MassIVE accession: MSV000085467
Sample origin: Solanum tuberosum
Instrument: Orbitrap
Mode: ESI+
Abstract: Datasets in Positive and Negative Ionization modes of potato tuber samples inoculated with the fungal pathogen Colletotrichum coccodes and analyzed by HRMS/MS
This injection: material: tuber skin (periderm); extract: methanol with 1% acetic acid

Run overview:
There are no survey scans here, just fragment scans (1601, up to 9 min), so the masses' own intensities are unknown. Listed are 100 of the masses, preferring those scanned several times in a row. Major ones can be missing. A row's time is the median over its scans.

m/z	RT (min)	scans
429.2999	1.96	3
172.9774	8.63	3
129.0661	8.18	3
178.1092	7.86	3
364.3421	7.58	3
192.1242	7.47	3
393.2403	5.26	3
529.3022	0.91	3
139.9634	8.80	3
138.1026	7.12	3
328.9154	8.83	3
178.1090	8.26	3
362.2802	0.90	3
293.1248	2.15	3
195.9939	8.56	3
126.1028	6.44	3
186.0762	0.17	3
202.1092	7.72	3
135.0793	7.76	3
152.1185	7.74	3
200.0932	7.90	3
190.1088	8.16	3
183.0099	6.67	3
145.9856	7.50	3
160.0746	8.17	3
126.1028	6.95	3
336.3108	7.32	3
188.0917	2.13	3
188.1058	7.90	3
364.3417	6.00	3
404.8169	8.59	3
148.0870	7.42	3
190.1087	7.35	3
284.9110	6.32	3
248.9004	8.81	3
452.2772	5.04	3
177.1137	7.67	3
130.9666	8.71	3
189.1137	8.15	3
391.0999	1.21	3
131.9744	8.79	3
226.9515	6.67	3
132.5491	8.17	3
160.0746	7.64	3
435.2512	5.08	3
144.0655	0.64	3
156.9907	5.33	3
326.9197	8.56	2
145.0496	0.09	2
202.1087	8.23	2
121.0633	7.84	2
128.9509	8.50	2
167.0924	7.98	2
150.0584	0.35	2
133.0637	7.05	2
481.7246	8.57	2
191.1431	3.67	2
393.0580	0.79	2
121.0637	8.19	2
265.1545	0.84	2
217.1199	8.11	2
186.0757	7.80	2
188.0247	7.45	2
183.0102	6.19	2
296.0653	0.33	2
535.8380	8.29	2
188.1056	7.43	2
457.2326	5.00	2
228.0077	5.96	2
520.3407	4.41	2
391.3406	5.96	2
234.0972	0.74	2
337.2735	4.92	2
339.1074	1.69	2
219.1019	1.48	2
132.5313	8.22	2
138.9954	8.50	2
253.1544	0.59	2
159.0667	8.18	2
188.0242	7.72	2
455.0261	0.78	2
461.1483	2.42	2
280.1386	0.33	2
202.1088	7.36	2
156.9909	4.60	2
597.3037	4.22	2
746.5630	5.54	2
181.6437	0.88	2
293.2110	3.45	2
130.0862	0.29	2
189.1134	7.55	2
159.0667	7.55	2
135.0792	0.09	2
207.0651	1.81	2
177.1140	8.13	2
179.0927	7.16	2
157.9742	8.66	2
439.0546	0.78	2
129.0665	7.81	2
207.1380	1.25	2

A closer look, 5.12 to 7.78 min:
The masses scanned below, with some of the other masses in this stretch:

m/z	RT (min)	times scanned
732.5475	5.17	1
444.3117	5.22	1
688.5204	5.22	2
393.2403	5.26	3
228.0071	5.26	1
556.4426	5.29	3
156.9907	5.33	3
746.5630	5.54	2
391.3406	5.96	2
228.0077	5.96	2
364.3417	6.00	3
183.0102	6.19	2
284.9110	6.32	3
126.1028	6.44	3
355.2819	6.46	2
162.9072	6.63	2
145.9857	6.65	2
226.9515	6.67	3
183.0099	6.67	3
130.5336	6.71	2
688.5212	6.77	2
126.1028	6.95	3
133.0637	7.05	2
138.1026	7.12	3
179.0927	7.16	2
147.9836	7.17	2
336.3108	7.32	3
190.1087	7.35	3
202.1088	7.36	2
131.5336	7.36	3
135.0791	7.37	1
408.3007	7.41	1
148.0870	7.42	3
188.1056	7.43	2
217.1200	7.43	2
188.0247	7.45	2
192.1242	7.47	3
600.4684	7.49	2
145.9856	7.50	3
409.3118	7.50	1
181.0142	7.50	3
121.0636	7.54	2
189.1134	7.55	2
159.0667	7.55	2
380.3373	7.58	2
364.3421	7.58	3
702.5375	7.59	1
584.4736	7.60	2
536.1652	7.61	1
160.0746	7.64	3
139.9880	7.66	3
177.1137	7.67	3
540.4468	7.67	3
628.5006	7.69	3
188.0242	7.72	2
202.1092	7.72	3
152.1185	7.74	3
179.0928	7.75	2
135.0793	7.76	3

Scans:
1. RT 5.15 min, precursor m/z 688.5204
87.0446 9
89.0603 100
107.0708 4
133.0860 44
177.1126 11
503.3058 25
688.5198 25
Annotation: Likely formula C34H70O12 ([M+NH4]+, ion C34H74NO12+). Confidence 0.88. Likely class: Organooxygen compounds.
Peak formulas, by exact mass: 87.0446 C4H7O2+ | 89.0603 C4H9O2+ | 107.0708 C4H11O3+ | 133.0860 C6H13O3+ | 177.1126 C8H17O4+ | 503.3058 C22H47O12+ | 688.5198 C34H74NO12+ (precursor)
Ranked candidates for C34H70O12 [M+NH4]+: CCCCCCCCCCCCOCCOCCOCCOCCOCCOCCOCCOCCOCCOCCOCCO, p=0.31 | CCCCCCCCCCC(C)OCCOCCOCCOCCOCCOCCOCCOCCOCCOCCOCCO (in silico), p=0.04 | not listed, p=0.65

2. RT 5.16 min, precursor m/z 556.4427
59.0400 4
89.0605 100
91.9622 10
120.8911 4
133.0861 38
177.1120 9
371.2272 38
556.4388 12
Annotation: Likely Octaethylene glycol monododecyl ether, CCCCCCCCCCCCOCCOCCOCCOCCOCCOCCOCCOCCO or a close isomer (C28H58O9, [M+NH4]+). Confidence 0.74. Likely class: Organooxygen compounds.
Peak formulas, by exact mass: 89.0605 C4H9O2+ | 133.0861 C6H13O3+ | 177.1120 C8H17O4+ | 371.2272 C16H35O9+ | 556.4388 C28H62NO9+ (precursor)

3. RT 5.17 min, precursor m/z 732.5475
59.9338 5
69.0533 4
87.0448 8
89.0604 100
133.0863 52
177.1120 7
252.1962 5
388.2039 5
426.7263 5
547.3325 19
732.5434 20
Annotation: [M+NH4]+ of C36H74O13; a weak lead is CCCCCCCCCCCCOCCOCCOCCOCCOCCOCCOCCOCCOCCOCCOCCOCCO or something close to it. Confidence 0.57. Likely class: Organooxygen compounds.
Peak formulas, by exact mass: 87.0448 C4H7O2+ | 89.0604 C4H9O2+ | 133.0863 C6H13O3+ | 177.1120 C8H17O4+ | 252.1962 C15H26NO2+ | 547.3325 C24H51O13+ | 732.5434 C36H78NO13+ (precursor)

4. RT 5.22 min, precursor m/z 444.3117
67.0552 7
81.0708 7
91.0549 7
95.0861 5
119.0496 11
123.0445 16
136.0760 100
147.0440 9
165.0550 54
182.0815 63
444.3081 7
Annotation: A weak lead: FA 18:2 amide of tyrosine, C27H41NO4, [M+H]+. Confidence 0.60.
Peak formulas, by exact mass: 67.0552 C5H7+ | 81.0708 C6H9+ | 91.0549 C7H7+ | 95.0861 C7H11+ | 119.0496 C8H7O+ | 123.0445 C7H7O2+ | 136.0760 C8H10NO+ | 147.0440 C9H7O2+ | 165.0550 C9H9O3+ | 182.0815 C9H12NO3+ | 444.3081 C27H42NO4+ (precursor)

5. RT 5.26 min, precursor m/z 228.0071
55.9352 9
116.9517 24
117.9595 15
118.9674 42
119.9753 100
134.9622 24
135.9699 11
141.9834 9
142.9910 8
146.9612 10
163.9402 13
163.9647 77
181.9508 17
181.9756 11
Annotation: Likely inorganic or metal-containing ion. Confidence 0.80.

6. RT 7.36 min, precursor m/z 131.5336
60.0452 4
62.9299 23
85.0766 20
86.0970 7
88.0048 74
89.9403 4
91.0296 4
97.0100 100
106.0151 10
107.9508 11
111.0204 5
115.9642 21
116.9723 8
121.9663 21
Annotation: Unknown.

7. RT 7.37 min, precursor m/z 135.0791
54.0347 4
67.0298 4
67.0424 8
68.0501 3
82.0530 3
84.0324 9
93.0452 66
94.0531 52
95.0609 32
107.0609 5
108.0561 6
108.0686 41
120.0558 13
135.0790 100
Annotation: Mass differences fit HCN to 108.0686. By mass alone: 95.0609 C5H7N2+, 68.0501 C4H6N+, 67.0298 C3H3N2+.

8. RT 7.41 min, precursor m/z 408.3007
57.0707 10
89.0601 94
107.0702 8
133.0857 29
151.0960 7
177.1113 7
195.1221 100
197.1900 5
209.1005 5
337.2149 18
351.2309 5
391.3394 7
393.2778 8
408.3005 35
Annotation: By mass alone: 107.0702 C4H11O3+, 89.0601 C4H9O2+, 57.0707 C4H9+. Possible markers: 89.0601 (polyethylene glycol unit).

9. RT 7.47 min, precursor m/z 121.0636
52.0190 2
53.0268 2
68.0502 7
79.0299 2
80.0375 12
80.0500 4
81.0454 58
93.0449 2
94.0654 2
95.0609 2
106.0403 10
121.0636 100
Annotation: By mass alone: 81.0454 C4H5N2+, 80.0500 C5H6N+, 68.0502 C4H6N+.

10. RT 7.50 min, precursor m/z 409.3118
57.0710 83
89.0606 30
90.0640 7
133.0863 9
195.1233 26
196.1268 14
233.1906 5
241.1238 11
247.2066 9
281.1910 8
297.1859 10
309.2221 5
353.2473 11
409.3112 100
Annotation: Tentatively CC(C)(C)C1=CC(=C2C=C(C(C)(C)C)C(=O)C(C(C)(C)C)=C2)C=C(C(C)(C)C)C1=O (C28H40O2, [M+H]+). Confidence 0.65. Likely class: Prenol lipids.
Peak formulas, by exact mass: 57.0710 C4H9+ | 233.1906 C16H25O+ | 241.1238 C16H17O2+ | 247.2066 C17H27O+ | 281.1910 C20H25O+ | 297.1859 C20H25O2+ | 309.2221 C22H29O+ | 353.2473 C24H33O2+ (loss of C4H8) | 409.3112 C28H41O2+ (precursor)
Ranked candidates for C28H40O2 [M+H]+: CC(C)(C)C1=CC(=C2C=C(C(C)(C)C)C(=O)C(C(C)(C)C)=C2)C=C(C(C)(C)C)C1=O, p=0.65 | not listed, p=0.35

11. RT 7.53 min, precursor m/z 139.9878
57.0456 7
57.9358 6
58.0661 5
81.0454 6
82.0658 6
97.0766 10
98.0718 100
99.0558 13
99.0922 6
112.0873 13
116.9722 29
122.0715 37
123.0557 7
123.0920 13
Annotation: No confident match or formula.

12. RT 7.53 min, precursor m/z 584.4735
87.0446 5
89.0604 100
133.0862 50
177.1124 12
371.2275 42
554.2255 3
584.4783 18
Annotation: [M+NH4]+ of C30H62O9; a weak lead is CCCCCCCCCCCCCCOCCOCCOCCOCCOCCOCCOCCOCCO or something close to it. Confidence 0.59. Likely class: Organooxygen compounds.
Peak formulas, by exact mass: 87.0446 C4H7O2+ | 89.0604 C4H9O2+ | 133.0862 C6H13O3+ | 177.1124 C8H17O4+ | 371.2275 C16H35O9+ | 584.4783 C30H66NO9+ (precursor)

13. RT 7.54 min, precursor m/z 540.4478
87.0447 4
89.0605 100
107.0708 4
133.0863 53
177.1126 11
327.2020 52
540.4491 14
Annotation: [M+NH4]+ of C28H58O8; a weak lead is CCCCCCCCCCCCCCOCCOCCOCCOCCOCCOCCOCCO or something close to it. Confidence 0.61. Likely class: Organooxygen compounds.
Peak formulas, by exact mass: 327.2020 C14H31O8+ | 540.4491 C28H62NO8+ (precursor)

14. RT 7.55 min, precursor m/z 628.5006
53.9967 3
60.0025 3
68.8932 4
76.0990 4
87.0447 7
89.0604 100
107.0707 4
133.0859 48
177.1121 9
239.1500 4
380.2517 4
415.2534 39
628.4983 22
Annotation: [M+NH4]+ of C32H66O10; a weak lead is CCCCCCCCCCCCCCOCCOCCOCCOCCOCCOCCOCCOCCOCCO or something close to it. Confidence 0.65. Likely class: Organooxygen compounds.
Peak formulas, by exact mass: 87.0447 C4H7O2+ | 89.0604 C4H9O2+ | 133.0859 C6H13O3+ | 177.1121 C8H17O4+ | 415.2534 C18H39O10+ | 628.4983 C32H70NO10+ (precursor)

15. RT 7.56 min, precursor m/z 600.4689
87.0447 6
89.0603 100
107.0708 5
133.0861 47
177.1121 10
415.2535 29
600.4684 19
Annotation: Likely Polidocanol, CCCCCCCCCCCCOCCOCCOCCOCCOCCOCCOCCOCCOCCO or a close isomer (C30H62O10, [M+NH4]+). Confidence 0.86. Likely class: Organooxygen compounds.
Peak formulas, by exact mass: 87.0447 C4H7O2+ | 89.0603 C4H9O2+ | 107.0708 C4H11O3+ | 133.0861 C6H13O3+ | 177.1121 C8H17O4+ | 415.2535 C18H39O10+ | 600.4684 C30H66NO10+ (precursor)

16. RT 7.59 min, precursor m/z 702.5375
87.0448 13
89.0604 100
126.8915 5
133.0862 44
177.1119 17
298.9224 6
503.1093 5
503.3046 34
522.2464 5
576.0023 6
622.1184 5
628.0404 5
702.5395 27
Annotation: Likely formula C35H72O12 ([M+NH4]+, ion C35H76NO12+). Confidence 0.86. Likely class: Organooxygen compounds.
Peak formulas, by exact mass: 87.0448 C4H7O2+ | 89.0604 C4H9O2+ | 133.0862 C6H13O3+ | 177.1119 C8H17O4+ | 503.3046 C22H47O12+ | 702.5395 C35H76NO12+ (precursor)
Ranked candidates for C35H72O12 [M+NH4]+: CCCCCCCCCCCCCOCCOCCOCCOCCOCCOCCOCCOCCOCCOCCOCCO, p=0.46 | CC(C)CCCCCCCCCCOCCOCCOCCOCCOCCOCCOCCOCCOCCOCCOCCO, p=0.04 | not listed, p=0.50

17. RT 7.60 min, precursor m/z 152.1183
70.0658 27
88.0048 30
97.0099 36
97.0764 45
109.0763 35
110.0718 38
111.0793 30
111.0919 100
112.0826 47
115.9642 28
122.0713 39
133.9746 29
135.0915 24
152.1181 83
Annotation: Tentative composition C8H14N3+. Confidence 0.75.
Peak formulas, by exact mass: 70.0658 C4H8N+ (loss of C4H6N2) | 97.0764 C5H9N2+ (loss of C3H5N) | 109.0763 C6H9N2+ (loss of C2H5N) | 110.0718 C5H8N3+ (loss of C3H6) | 111.0919 C6H11N2+ (loss of C2H3N) | 122.0713 C6H8N3+ (loss of C2H6) | 135.0915 C8H11N2+ (loss of NH3) | 152.1181 C8H14N3+ (precursor)

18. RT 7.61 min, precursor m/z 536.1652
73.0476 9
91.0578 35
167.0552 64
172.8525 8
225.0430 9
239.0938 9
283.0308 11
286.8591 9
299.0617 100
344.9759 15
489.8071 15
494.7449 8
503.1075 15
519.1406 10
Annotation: Likely siloxane background ion. Confidence 0.95.

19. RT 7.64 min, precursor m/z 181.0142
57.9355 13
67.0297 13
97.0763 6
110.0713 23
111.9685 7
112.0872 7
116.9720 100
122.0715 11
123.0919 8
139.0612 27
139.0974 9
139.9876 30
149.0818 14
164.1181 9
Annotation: Probably not a sample metabolite as such: nickel adduct ion, NiC6H9N3+. Confidence 0.63.

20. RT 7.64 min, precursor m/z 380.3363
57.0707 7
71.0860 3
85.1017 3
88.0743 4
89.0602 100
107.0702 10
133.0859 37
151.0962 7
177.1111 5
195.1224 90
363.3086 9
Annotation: [M+NH4]+ of C20H42O5; a weak lead is 3,6,9,12-Tetraoxatetracosan-1-ol, CCCCCCCCCCCCOCCOCCOCCOCCO or something close to it. Confidence 0.69. Likely class: Organooxygen compounds.
Peak formulas, by exact mass: 57.0707 C4H9+ | 107.0702 C4H11O3+ | 151.0962 C6H15O4+ | 195.1224 C8H19O5+

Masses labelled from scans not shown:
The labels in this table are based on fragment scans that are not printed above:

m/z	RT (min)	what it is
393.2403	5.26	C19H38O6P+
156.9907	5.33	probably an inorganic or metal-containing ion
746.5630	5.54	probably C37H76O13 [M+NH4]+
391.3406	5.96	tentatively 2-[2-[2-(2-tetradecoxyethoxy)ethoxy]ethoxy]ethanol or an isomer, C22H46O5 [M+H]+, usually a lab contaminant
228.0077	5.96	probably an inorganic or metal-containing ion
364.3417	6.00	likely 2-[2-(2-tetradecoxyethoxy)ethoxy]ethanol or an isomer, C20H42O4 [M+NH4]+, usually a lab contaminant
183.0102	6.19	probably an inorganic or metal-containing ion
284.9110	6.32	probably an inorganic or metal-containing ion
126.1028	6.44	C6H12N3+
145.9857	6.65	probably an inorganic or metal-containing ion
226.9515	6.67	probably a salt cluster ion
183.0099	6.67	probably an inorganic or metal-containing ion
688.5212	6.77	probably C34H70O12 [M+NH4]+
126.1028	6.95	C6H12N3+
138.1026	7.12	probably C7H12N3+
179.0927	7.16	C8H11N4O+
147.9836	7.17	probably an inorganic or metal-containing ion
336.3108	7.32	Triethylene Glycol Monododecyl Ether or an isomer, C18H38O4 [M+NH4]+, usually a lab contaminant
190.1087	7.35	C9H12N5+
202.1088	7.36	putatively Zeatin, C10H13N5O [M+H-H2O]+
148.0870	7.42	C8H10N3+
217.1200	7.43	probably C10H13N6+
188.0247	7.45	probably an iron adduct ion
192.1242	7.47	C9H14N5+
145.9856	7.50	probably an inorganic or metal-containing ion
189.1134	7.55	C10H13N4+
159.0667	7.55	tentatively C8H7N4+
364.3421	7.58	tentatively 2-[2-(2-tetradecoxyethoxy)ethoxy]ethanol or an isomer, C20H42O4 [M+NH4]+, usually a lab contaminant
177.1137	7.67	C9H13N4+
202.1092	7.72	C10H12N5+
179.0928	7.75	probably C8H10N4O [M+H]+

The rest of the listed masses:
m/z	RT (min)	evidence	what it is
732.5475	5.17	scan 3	tentatively CCCCCCCCCCCCOCCOCCOCCOCCOCCOCCOCCOCCOCCOCCOCCOCCO or an isomer, C36H74O13 [M+NH4]+, usually a lab contaminant
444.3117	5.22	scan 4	tentatively FA 18:2 amide of tyrosine, C27H41NO4 [M+H]+
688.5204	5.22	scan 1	probably C34H70O12 [M+NH4]+
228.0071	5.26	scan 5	probably an inorganic or metal-containing ion
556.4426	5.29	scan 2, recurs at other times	likely Octaethylene glycol monododecyl ether or an isomer, C28H58O9 [M+NH4]+, usually a lab contaminant (perhaps background, or a peak's tail)
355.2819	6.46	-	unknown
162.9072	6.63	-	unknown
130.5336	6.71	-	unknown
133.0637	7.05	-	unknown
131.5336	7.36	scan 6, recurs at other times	unknown (perhaps background, or a peak's tail)
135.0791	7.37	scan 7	unknown
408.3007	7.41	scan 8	unknown
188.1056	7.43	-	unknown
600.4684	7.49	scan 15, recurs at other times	likely Polidocanol or an isomer, C30H62O10 [M+NH4]+, usually a lab contaminant (perhaps background, or a peak's tail)
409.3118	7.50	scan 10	tentatively CC(C)(C)C1=CC(=C2C=C(C(C)(C)C)C(=O)C(C(C)(C)C)=C2)C=C(C(C)(C)C)C1=O, C28H40O2 [M+H]+, usually a lab contaminant
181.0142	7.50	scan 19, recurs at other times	probably a nickel adduct ion (perhaps background, or a peak's tail)
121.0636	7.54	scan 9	unknown
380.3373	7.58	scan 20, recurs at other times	tentatively 3,6,9,12-Tetraoxatetracosan-1-ol or an isomer, C20H42O5 [M+NH4]+, usually a lab contaminant (perhaps background, or a peak's tail)
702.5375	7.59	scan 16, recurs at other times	probably C35H72O12 [M+NH4]+ (perhaps background, or a peak's tail)
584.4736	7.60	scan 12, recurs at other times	tentatively CCCCCCCCCCCCCCOCCOCCOCCOCCOCCOCCOCCOCCO or an isomer, C30H62O9 [M+NH4]+, usually a lab contaminant (perhaps background, or a peak's tail)
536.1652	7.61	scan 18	probably a siloxane background ion
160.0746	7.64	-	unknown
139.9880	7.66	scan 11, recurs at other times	unknown (perhaps background, or a peak's tail)
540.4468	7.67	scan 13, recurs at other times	tentatively CCCCCCCCCCCCCCOCCOCCOCCOCCOCCOCCOCCO or an isomer, C28H58O8 [M+NH4]+, usually a lab contaminant (perhaps background, or a peak's tail)
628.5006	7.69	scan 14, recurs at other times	tentatively CCCCCCCCCCCCCCOCCOCCOCCOCCOCCOCCOCCOCCOCCO or an isomer, C32H66O10 [M+NH4]+, usually a lab contaminant (perhaps background, or a peak's tail)
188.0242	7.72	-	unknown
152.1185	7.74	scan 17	tentatively C8H14N3+
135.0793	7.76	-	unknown